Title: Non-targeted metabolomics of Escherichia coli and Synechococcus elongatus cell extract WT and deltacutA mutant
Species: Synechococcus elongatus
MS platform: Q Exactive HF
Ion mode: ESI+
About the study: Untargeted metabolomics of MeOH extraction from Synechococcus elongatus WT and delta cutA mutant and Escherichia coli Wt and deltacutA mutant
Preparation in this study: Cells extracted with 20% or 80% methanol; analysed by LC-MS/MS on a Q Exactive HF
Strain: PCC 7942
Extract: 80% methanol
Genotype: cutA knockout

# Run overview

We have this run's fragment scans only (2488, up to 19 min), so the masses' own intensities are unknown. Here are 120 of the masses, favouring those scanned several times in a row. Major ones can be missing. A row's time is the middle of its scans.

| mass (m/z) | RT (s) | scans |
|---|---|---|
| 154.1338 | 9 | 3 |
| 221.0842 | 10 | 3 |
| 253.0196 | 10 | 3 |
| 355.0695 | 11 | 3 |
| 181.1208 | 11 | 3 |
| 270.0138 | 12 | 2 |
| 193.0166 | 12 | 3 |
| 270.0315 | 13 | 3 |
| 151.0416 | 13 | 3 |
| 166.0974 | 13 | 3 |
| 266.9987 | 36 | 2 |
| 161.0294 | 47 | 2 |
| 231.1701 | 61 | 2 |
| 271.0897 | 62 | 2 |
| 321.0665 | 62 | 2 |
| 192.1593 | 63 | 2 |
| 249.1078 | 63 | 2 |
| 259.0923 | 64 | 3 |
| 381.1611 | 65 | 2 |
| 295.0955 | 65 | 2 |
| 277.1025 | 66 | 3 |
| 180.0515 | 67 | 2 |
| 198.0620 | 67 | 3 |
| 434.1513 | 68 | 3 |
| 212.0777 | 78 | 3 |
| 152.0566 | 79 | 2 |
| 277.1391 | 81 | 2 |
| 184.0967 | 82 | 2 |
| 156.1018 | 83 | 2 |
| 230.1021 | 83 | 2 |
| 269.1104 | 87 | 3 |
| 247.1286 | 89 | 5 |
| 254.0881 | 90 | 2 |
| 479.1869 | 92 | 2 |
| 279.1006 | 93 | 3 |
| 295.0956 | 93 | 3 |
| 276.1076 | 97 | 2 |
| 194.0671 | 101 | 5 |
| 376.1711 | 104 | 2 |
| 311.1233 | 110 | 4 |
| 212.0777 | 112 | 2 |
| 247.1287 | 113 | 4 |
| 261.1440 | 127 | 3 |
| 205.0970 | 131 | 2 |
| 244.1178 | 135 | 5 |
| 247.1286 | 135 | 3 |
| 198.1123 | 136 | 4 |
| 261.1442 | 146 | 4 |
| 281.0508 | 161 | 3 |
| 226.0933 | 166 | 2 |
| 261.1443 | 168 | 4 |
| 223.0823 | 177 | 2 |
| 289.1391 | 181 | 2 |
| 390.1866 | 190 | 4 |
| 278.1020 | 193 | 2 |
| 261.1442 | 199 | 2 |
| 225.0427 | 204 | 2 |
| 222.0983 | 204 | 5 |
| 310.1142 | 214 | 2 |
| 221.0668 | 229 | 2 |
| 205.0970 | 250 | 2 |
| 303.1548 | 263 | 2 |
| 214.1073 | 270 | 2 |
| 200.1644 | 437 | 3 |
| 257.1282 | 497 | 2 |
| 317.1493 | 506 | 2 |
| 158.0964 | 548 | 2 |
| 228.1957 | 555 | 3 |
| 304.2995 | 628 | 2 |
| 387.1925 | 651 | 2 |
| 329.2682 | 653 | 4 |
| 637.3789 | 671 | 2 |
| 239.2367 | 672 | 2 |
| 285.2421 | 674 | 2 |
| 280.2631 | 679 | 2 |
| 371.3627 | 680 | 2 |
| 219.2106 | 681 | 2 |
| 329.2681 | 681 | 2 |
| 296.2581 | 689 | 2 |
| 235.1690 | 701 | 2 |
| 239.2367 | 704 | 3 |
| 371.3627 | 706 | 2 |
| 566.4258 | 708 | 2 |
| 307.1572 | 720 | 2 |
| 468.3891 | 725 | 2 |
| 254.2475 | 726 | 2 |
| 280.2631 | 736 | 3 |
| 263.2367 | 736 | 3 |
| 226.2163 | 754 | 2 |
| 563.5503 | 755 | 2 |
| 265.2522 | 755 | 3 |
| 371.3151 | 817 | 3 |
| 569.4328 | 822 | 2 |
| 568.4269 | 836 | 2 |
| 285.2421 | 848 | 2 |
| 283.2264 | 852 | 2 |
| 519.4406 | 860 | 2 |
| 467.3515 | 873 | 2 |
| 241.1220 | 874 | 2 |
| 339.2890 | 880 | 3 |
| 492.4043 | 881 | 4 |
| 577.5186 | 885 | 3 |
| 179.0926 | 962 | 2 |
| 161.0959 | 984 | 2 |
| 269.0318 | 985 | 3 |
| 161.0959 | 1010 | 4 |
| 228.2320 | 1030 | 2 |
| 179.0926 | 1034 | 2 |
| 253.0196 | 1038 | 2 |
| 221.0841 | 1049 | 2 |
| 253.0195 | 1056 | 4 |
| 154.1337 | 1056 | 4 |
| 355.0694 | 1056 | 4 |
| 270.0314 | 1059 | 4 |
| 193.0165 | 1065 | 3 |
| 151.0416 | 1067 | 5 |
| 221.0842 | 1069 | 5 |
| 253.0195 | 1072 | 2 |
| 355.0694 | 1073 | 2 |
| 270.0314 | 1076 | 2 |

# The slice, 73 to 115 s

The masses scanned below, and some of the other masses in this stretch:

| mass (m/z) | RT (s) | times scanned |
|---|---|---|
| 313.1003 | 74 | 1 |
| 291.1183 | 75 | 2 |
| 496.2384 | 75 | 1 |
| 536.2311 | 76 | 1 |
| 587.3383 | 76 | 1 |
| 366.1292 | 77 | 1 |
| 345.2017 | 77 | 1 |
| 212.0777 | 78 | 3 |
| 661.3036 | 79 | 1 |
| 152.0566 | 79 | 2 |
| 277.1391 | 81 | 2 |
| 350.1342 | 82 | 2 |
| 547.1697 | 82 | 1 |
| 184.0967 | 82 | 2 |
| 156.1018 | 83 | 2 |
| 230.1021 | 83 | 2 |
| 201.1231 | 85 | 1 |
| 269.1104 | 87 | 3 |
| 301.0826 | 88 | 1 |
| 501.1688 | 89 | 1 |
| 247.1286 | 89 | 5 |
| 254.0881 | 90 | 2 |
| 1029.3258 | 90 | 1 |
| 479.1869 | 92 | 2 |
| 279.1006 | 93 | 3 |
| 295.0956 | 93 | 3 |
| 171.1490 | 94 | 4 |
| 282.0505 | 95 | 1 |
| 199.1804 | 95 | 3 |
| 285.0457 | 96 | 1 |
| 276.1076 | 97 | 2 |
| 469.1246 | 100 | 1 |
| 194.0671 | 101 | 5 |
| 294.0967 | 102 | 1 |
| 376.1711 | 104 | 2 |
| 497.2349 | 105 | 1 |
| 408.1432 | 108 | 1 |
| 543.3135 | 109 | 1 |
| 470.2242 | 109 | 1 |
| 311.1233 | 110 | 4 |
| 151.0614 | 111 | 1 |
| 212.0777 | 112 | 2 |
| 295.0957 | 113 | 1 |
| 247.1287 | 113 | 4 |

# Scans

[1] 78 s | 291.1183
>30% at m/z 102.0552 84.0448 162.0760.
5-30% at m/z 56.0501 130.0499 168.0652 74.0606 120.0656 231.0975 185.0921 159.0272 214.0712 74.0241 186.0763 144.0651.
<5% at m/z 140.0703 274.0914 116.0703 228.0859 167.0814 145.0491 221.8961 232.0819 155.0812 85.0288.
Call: Ion C11H19N2O7+, likely [M+H]+ of C11H18N2O7; structure open. Class: Carboxylic acids and derivatives.
Fragment ions:
  56.0501: C3H6N+
  74.0241: C2H4NO2+
  74.0606: C3H8NO+
  84.0448: C4H6NO+
  102.0552: C4H8NO2+
  120.0656: C4H10NO3+
  130.0499: C5H8NO3+
  140.0703: C7H10NO2+
  144.0651: C6H10NO3+
  162.0760: C6H12NO4+
  168.0652: C8H10NO3+
  185.0921: C8H13N2O3+
  186.0763: C8H12NO4+
  214.0712: C9H12NO5+ (loss of C2H7NO2)
  231.0975: C9H15N2O5+ (loss of C2H4O2)
Chance of each structure for C11H18N2O7 [M+H]+:
  CC(=O)OCCC(NC(=O)CCC(N)C(=O)O)C(=O)O (in silico) 12%
  none of these 88%

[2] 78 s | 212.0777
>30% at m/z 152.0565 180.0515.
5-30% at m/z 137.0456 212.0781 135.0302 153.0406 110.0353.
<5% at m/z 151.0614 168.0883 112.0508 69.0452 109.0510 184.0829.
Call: Ion C7H10N5O3+, likely [M+H]+ of C7H9N5O3; structure open.
Fragment ions:
  110.0353: C4H4N3O+
  135.0302: C5H3N4O+ (loss of C2H7NO2)
  137.0456: C5H5N4O+ (loss of C2H5NO2)
  151.0614: C6H7N4O+ (loss of CH3NO2)
  152.0565: C5H6N5O+ (loss of C2H4O2)
  153.0406: C5H5N4O2+ (loss of C2H5NO)
  180.0515: C6H6N5O2+ (loss of CH4O)
  212.0781: C7H10N5O3+ (precursor)

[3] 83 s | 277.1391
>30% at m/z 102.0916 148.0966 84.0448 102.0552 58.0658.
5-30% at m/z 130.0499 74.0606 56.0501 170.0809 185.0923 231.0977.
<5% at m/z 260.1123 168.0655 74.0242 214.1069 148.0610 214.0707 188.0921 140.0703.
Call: Ion C11H21N2O6+, likely [M+H]+ of C11H20N2O6; structure open. Class: Carboxylic acids and derivatives.
Fragment ions:
  56.0501: C3H6N+
  58.0658: C3H8N+
  74.0242: C2H4NO2+
  74.0606: C3H8NO+
  84.0448: C4H6NO+
  102.0552: C4H8NO2+
  102.0916: C5H12NO+
  130.0499: C5H8NO3+
  148.0966: C6H14NO3+
  168.0655: C8H10NO3+
  170.0809: C8H12NO3+
  185.0923: C8H13N2O3+ (loss of C3H8O3)
  231.0977: C9H15N2O5+ (loss of C2H6O)
Chance of each structure for C11H20N2O6 [M+H]+:
  CCOCCC(NC(=O)CCC(N)C(=O)O)C(=O)O (in silico) 12%
  none of these 88%

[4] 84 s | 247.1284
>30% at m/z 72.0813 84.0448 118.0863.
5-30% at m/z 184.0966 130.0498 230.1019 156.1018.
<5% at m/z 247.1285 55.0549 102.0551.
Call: Ion formula C10H19N2O5+; adduct and structure open. Class: Carboxylic acids and derivatives.
Fragment ions:
  72.0813: C4H10N+
  84.0448: C4H6NO+
  118.0863: C5H12NO2+
  130.0498: C5H8NO3+
  156.1018: C8H14NO2+ (loss of C2H5NO3)
  184.0966: C9H14NO3+ (loss of CH5NO2)
  230.1019: C10H16NO5+ (loss of NH3)
  247.1285: C10H19N2O5+ (precursor)

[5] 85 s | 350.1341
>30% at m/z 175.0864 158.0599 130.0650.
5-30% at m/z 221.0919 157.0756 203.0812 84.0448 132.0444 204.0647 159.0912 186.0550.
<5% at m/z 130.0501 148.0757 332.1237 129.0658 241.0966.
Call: Ion C16H20N3O6+, likely [M+H]+ of C16H19N3O6; structure open. Class: Carboxylic acids and derivatives.
Fragment ions:
  84.0448: C4H6NO+
  130.0501: C5H8NO3+
  130.0650: C9H8N+
  132.0444: C8H6NO+
  148.0757: C9H10NO+
  157.0756: C10H9N2+
  158.0599: C10H8NO+
  159.0912: C10H11N2+
  175.0864: C10H11N2O+
  186.0550: C11H8NO2+
  203.0812: C11H11N2O2+
  221.0919: C11H13N2O3+
Chance of each structure for C16H19N3O6 [M+H]+:
  NC(CCC(=O)NC(CC1C(=O)Nc2ccccc21)C(=O)O)C(=O)O (in silico) 14%
  none of these 86%

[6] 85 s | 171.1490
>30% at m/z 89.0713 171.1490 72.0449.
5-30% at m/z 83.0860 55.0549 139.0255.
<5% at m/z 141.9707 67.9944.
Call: Ion C9H19N2O+, likely [M+H]+ of C9H18N2O; structure open.
Fragment ions:
  55.0549: C4H7+
  72.0449: C3H6NO+ (loss of C6H13N)
  83.0860: C6H11+ (loss of C3H8N2O)
  89.0713: C3H9N2O+ (loss of C6H10)
  171.1490: C9H19N2O+ (precursor)
Chance of each structure for C9H18N2O [M+H]+:
  3-Cyclohexyl-1,1-dimethylurea, CN(C)C(=O)NC1CCCCC1 28%
  none of these 72%

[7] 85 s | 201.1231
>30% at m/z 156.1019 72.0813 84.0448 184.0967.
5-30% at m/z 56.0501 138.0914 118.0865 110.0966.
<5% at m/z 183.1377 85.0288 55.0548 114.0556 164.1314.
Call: [M+H]+ of C9H16N2O3; best candidate, uncertain: 2-(4-aminobut-2-enoylamino)-3-methylbutanoic acid, CC(C)C(NC(=O)C=CCN)C(=O)O. Class: Carboxylic acids and derivatives.
Fragment ions:
  56.0501: C3H6N+
  72.0813: C4H10N+
  84.0448: C4H6NO+
  110.0966: C7H12N+ (loss of C2H5NO3)
  118.0865: C5H12NO2+ (loss of C4H5NO)
  138.0914: C8H12NO+ (loss of CH5NO2)
  156.1019: C8H14NO2+ (loss of CH3NO)
  184.0967: C9H14NO3+ (loss of NH3)
Chance of each structure for C9H16N2O3 [M+H]+:
  2-(4-aminobut-2-enoylamino)-3-methylbutanoic acid, CC(C)C(NC(=O)C=CCN)C(=O)O 55%
  CC=C(N)C(=O)NC(C(=O)O)C(C)C (in silico) 6%
  none of these 39%

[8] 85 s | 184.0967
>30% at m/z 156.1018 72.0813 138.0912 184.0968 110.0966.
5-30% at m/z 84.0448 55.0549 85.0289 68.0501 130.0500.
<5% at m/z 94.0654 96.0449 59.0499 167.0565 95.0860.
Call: Elutes with scan 7, and the two masses fit one molecule, C9H16N2O3, as [M+H]+ there and [M+H-NH3]+ here. The ion is then C9H14NO3+.
Fragment ions:
  55.0549: C4H7+
  68.0501: C4H6N+
  72.0813: C4H10N+
  84.0448: C4H6NO+
  85.0289: C4H5O2+ (loss of C5H9NO)
  94.0654: C6H8N+ (loss of C3H6O3)
  110.0966: C7H12N+ (loss of C2H2O3)
  130.0500: C5H8NO3+ (loss of C4H6)
  138.0912: C8H12NO+ (loss of CH2O2)
  156.1018: C8H14NO2+ (loss of CO)
  184.0968: C9H14NO3+ (precursor)

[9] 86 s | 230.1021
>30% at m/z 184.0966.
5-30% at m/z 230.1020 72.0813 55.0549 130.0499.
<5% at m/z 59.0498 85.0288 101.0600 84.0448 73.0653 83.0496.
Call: Ion formula C10H16NO5+; adduct and structure open. Class: Carboxylic acids and derivatives.
Fragment ions:
  55.0549: C4H7+
  72.0813: C4H10N+
  130.0499: C5H8NO3+
  184.0966: C9H14NO3+ (loss of CH2O2)
  230.1020: C10H16NO5+ (precursor)

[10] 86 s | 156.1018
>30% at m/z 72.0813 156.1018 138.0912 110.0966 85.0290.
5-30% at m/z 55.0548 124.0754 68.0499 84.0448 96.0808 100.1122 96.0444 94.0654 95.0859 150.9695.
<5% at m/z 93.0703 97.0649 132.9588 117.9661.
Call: Ion formula C8H14NO2+; adduct and structure open.
Fragment ions:
  55.0548: C4H7+
  68.0499: C4H6N+ (loss of C4H8O2)
  72.0813: C4H10N+ (loss of C4H4O2)
  84.0448: C4H6NO+ (loss of C4H8O)
  85.0290: C4H5O2+ (loss of C4H9N)
  93.0703: C7H9+ (loss of CH5NO2)
  94.0654: C6H8N+ (loss of C2H6O2)
  95.0859: C7H11+ (loss of CH3NO2)
  96.0444: C5H6NO+ (loss of C3H8O)
  96.0808: C6H10N+ (loss of C2H4O2)
  97.0649: C6H9O+ (loss of C2H5NO)
  100.1122: C6H14N+ (loss of C2O2)
  110.0966: C7H12N+ (loss of CH2O2)
  124.0754: C7H10NO+ (loss of CH4O)
  138.0912: C8H12NO+ (loss of H2O)
  156.1018: C8H14NO2+ (precursor)

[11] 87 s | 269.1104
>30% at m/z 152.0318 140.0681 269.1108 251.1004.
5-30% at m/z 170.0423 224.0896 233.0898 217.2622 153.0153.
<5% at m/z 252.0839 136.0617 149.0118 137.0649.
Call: Ion C10H18N2NaO5+, likely [M+Na]+ of C10H18N2O5; structure open. Class: Carboxylic acids and derivatives.
Fragment ions:
  140.0681: C5H11NNaO2+
  152.0318: C5H7NNaO3+
  153.0153: C5H6NaO4+
  170.0423: C5H9NNaO4+ (loss of C5H9NO)
  224.0896: C9H15NNaO4+ (loss of CH3NO)
  251.1004: C10H16N2NaO4+ (loss of H2O)
  252.0839: C10H15NNaO5+ (loss of NH3)
  269.1108: C10H18N2NaO5+ (precursor)
Chance of each structure for C10H18N2O5 [M+Na]+:
  gamma-glutamylvaline, CC(C)C(NC(=O)CCC(N)C(=O)O)C(=O)O 9%
  CC(C)C(N)C(=O)OC(=O)CCC(N)C(=O)O 7%
  none of these 84%

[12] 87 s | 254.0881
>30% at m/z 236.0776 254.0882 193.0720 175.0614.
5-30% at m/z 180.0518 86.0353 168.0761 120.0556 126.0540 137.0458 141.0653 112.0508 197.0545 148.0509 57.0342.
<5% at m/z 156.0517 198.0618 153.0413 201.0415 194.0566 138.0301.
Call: Ion C9H12N5O4+, likely [M+H]+ of C9H11N5O4; structure open. Class: Pteridines and derivatives.
Fragment ions:
  57.0342: C3H5O+
  112.0508: C4H6N3O+
  120.0556: C6H6N3+
  126.0540: C4H6N4O+•
  137.0458: C5H5N4O+
  141.0653: C6H9N2O2+
  148.0509: C7H6N3O+
  168.0761: C7H10N3O2+ (loss of C2H2N2O2)
  175.0614: C8H7N4O+ (loss of CH5NO3)
  180.0518: C6H6N5O2+ (loss of C3H6O2)
  193.0720: C8H9N4O2+ (loss of CH3NO2)
  197.0545: C6H7N5O3+•
  236.0776: C9H10N5O3+ (loss of H2O)
  254.0882: C9H12N5O4+ (precursor)
Chance of each structure for C9H11N5O4 [M+H]+:
  CCC(=O)C1=Nc2c([nH]c(N)nc2=O)N(O)C1O (in silico) 7%
  CC(O)C(O)C1=NC2=NC(=N)NC(=O)C2NC1=O 4%
  CC(O)C(=O)C1=Nc2c([nH]c(N)nc2=O)NC1O (in silico) 4%
  none of these 85%

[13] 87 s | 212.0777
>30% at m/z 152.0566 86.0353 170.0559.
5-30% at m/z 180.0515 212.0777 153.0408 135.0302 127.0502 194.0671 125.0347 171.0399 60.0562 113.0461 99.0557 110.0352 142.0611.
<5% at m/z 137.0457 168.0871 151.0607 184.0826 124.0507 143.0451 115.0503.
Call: Ion C7H10N5O3+, likely [M+H]+ of C7H9N5O3; structure open.
Fragment ions:
  99.0557: C4H7N2O+
  110.0352: C4H4N3O+
  125.0347: C5H5N2O2+ (loss of C2H5N3O)
  127.0502: C5H7N2O2+ (loss of C2H3N3O)
  135.0302: C5H3N4O+ (loss of C2H7NO2)
  137.0457: C5H5N4O+ (loss of C2H5NO2)
  142.0611: C5H8N3O2+ (loss of C2H2N2O)
  152.0566: C5H6N5O+ (loss of C2H4O2)
  153.0408: C5H5N4O2+ (loss of C2H5NO)
  170.0559: C6H8N3O3+ (loss of CH2N2)
  180.0515: C6H6N5O2+ (loss of CH4O)
  184.0826: C6H10N5O2+ (loss of CO)
  194.0671: C7H8N5O2+ (loss of H2O)
  212.0777: C7H10N5O3+ (precursor)

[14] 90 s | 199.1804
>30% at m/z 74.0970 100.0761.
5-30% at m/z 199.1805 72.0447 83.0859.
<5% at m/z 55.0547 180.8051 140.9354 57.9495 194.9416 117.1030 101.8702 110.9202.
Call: Ion C11H23N2O+, likely [M+H]+ of C11H22N2O; structure open. Class: Organic carbonic acids and derivatives.
Fragment ions:
  72.0447: C3H6NO+
  74.0970: C4H12N+
  83.0859: C6H11+
  100.0761: C5H10NO+ (loss of C6H13N)
  199.1805: C11H23N2O+ (precursor)
Chance of each structure for C11H22N2O [M+H]+:
  3-cyclohexyl-1,1-diethylurea, CCN(CC)C(=O)NC1CCCCC1 20%
  none of these 80%

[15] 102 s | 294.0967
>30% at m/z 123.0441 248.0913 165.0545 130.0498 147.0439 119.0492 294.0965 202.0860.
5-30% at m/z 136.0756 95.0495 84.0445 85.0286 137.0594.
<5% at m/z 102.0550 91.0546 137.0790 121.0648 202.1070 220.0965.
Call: Ion C14H16NO6+, likely [M+H]+ of C14H15NO6; structure open. Class: Carboxylic acids and derivatives.
Fragment ions:
  84.0445: C4H6NO+
  85.0286: C4H5O2+
  95.0495: C6H7O+
  102.0550: C4H8NO2+
  119.0492: C8H7O+
  123.0441: C7H7O2+
  130.0498: C5H8NO3+
  136.0756: C8H10NO+
  137.0594: C8H9O2+
  147.0439: C9H7O2+
  165.0545: C9H9O3+
  202.0860: C12H12NO2+ (loss of C2H4O4)
  248.0913: C13H14NO4+ (loss of CH2O2)
  294.0965: C14H16NO6+ (precursor)
Chance of each structure for C14H15NO6 [M+H]+:
  O=C(O)C1CC(=O)N(C(Cc2ccc(O)cc2)C(=O)O)C1 22%
  O=C(O)C1CCC(=O)N1C(Cc1ccc(O)cc1)C(=O)O (in silico) 15%
  none of these 63%

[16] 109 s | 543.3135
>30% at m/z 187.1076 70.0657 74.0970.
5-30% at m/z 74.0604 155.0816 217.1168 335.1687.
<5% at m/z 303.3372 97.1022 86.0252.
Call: Tentative composition C24H43N6O8+. The call may need more than this one scan.
Fragment ions:
  70.0657: C4H8N+
  74.0604: C3H8NO+
  74.0970: C4H12N+
  97.1022: C7H13+
  155.0816: C7H11N2O2+
  187.1076: C8H15N2O3+
  335.1687: C11H23N6O6+

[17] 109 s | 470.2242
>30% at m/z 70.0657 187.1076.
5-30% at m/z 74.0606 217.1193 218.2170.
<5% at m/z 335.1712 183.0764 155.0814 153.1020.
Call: Ion C20H32N5O8+, likely [M+H]+ of C20H31N5O8; structure open. Class: Polypeptides.
Fragment ions:
  70.0657: C4H8N+
  74.0606: C3H8NO+
  187.1076: C8H15N2O3+
  217.1193: C9H17N2O4+
Chance of each structure for C20H31N5O8 [M+H]+:
  CC(NC(=O)C1CCCN1C(=O)C(NC(=O)C(C)NC(=O)C1CCC(=O)N1)C(C)O)C(=O)O (in silico) 16%
  none of these 84%

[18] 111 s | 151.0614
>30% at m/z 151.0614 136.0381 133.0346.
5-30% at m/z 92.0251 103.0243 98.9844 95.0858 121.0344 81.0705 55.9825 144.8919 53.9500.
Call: Ion C6H7N4O+, likely [M+H]+ of C6H6N4O; structure open.

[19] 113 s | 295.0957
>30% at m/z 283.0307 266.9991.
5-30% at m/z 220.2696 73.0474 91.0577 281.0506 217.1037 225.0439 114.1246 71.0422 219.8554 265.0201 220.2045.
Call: Reads as siloxane background ion.

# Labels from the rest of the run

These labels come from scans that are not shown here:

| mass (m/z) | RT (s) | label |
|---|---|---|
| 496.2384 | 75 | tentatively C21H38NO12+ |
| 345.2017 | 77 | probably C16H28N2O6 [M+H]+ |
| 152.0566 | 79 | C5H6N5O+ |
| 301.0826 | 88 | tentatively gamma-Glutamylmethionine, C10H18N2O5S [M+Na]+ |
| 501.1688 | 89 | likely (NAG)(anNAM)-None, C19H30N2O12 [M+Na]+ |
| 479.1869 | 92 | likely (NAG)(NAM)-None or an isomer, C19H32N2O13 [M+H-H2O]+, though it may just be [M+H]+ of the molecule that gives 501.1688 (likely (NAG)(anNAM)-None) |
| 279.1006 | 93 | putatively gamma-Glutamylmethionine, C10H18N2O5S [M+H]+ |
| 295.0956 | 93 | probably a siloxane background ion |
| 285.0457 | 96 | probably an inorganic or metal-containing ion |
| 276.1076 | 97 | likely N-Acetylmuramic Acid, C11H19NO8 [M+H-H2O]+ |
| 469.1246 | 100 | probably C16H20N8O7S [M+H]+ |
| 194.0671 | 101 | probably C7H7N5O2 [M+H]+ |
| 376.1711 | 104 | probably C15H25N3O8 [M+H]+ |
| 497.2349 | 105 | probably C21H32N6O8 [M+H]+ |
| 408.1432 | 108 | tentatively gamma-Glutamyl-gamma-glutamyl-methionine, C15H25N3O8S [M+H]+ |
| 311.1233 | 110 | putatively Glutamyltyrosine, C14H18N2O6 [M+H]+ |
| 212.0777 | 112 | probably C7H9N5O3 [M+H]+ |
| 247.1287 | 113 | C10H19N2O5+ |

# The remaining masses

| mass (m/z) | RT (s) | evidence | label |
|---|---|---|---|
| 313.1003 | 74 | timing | probably [M+Na]+ of the molecule that gives 291.1183 (C11H18N2O7) |
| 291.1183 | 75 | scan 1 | probably C11H18N2O7 [M+H]+ |
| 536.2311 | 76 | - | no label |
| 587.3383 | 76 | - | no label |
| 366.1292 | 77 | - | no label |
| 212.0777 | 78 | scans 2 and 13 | probably C7H9N5O3 [M+H]+ |
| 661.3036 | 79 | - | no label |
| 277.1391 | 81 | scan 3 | probably C11H20N2O6 [M+H]+ |
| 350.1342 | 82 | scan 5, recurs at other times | probably C16H19N3O6 [M+H]+ (perhaps background, or a peak's tail) |
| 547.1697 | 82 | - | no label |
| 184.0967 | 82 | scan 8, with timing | probably [M+H-NH3]+ of the molecule that gives 201.1231 (C9H16N2O3) |
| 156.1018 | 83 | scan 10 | C8H14NO2+ |
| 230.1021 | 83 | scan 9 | C10H16NO5+ |
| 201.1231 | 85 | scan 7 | tentatively 2-(4-aminobut-2-enoylamino)-3-methylbutanoic acid, C9H16N2O3 [M+H]+ |
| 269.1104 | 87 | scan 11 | probably C10H18N2O5 [M+Na]+ |
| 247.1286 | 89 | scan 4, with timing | probably [M+H]+ of the molecule that gives 269.1104 (C10H18N2O5) |
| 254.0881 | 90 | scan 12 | probably C9H11N5O4 [M+H]+ |
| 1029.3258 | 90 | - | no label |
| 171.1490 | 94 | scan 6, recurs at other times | probably C9H18N2O [M+H]+ (perhaps background, or a peak's tail) |
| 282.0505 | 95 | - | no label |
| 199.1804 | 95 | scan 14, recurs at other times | probably C11H22N2O [M+H]+ (perhaps background, or a peak's tail) |
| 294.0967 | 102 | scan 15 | probably C14H15NO6 [M+H]+ |
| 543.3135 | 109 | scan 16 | tentatively C24H43N6O8+ |
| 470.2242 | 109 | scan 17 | probably C20H31N5O8 [M+H]+ |
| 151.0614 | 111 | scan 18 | probably C6H6N4O [M+H]+ |
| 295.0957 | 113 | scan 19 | probably a siloxane background ion |

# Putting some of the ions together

- At 75 s, 2 masses probably come from one molecule, C11H18N2O7: 291.1183 [M+H]+ and 313.1003 [M+Na]+.
- At 85 s, 2 masses probably come from one molecule, tentatively 2-(4-aminobut-2-enoylamino)-3-methylbutanoic acid (C9H16N2O3): 201.1231 [M+H]+ and 184.0967 [M+H-NH3]+.
- At 87 s, 2 masses probably come from one molecule, C10H18N2O5: 269.1104 [M+Na]+ and 247.1286 [M+H]+.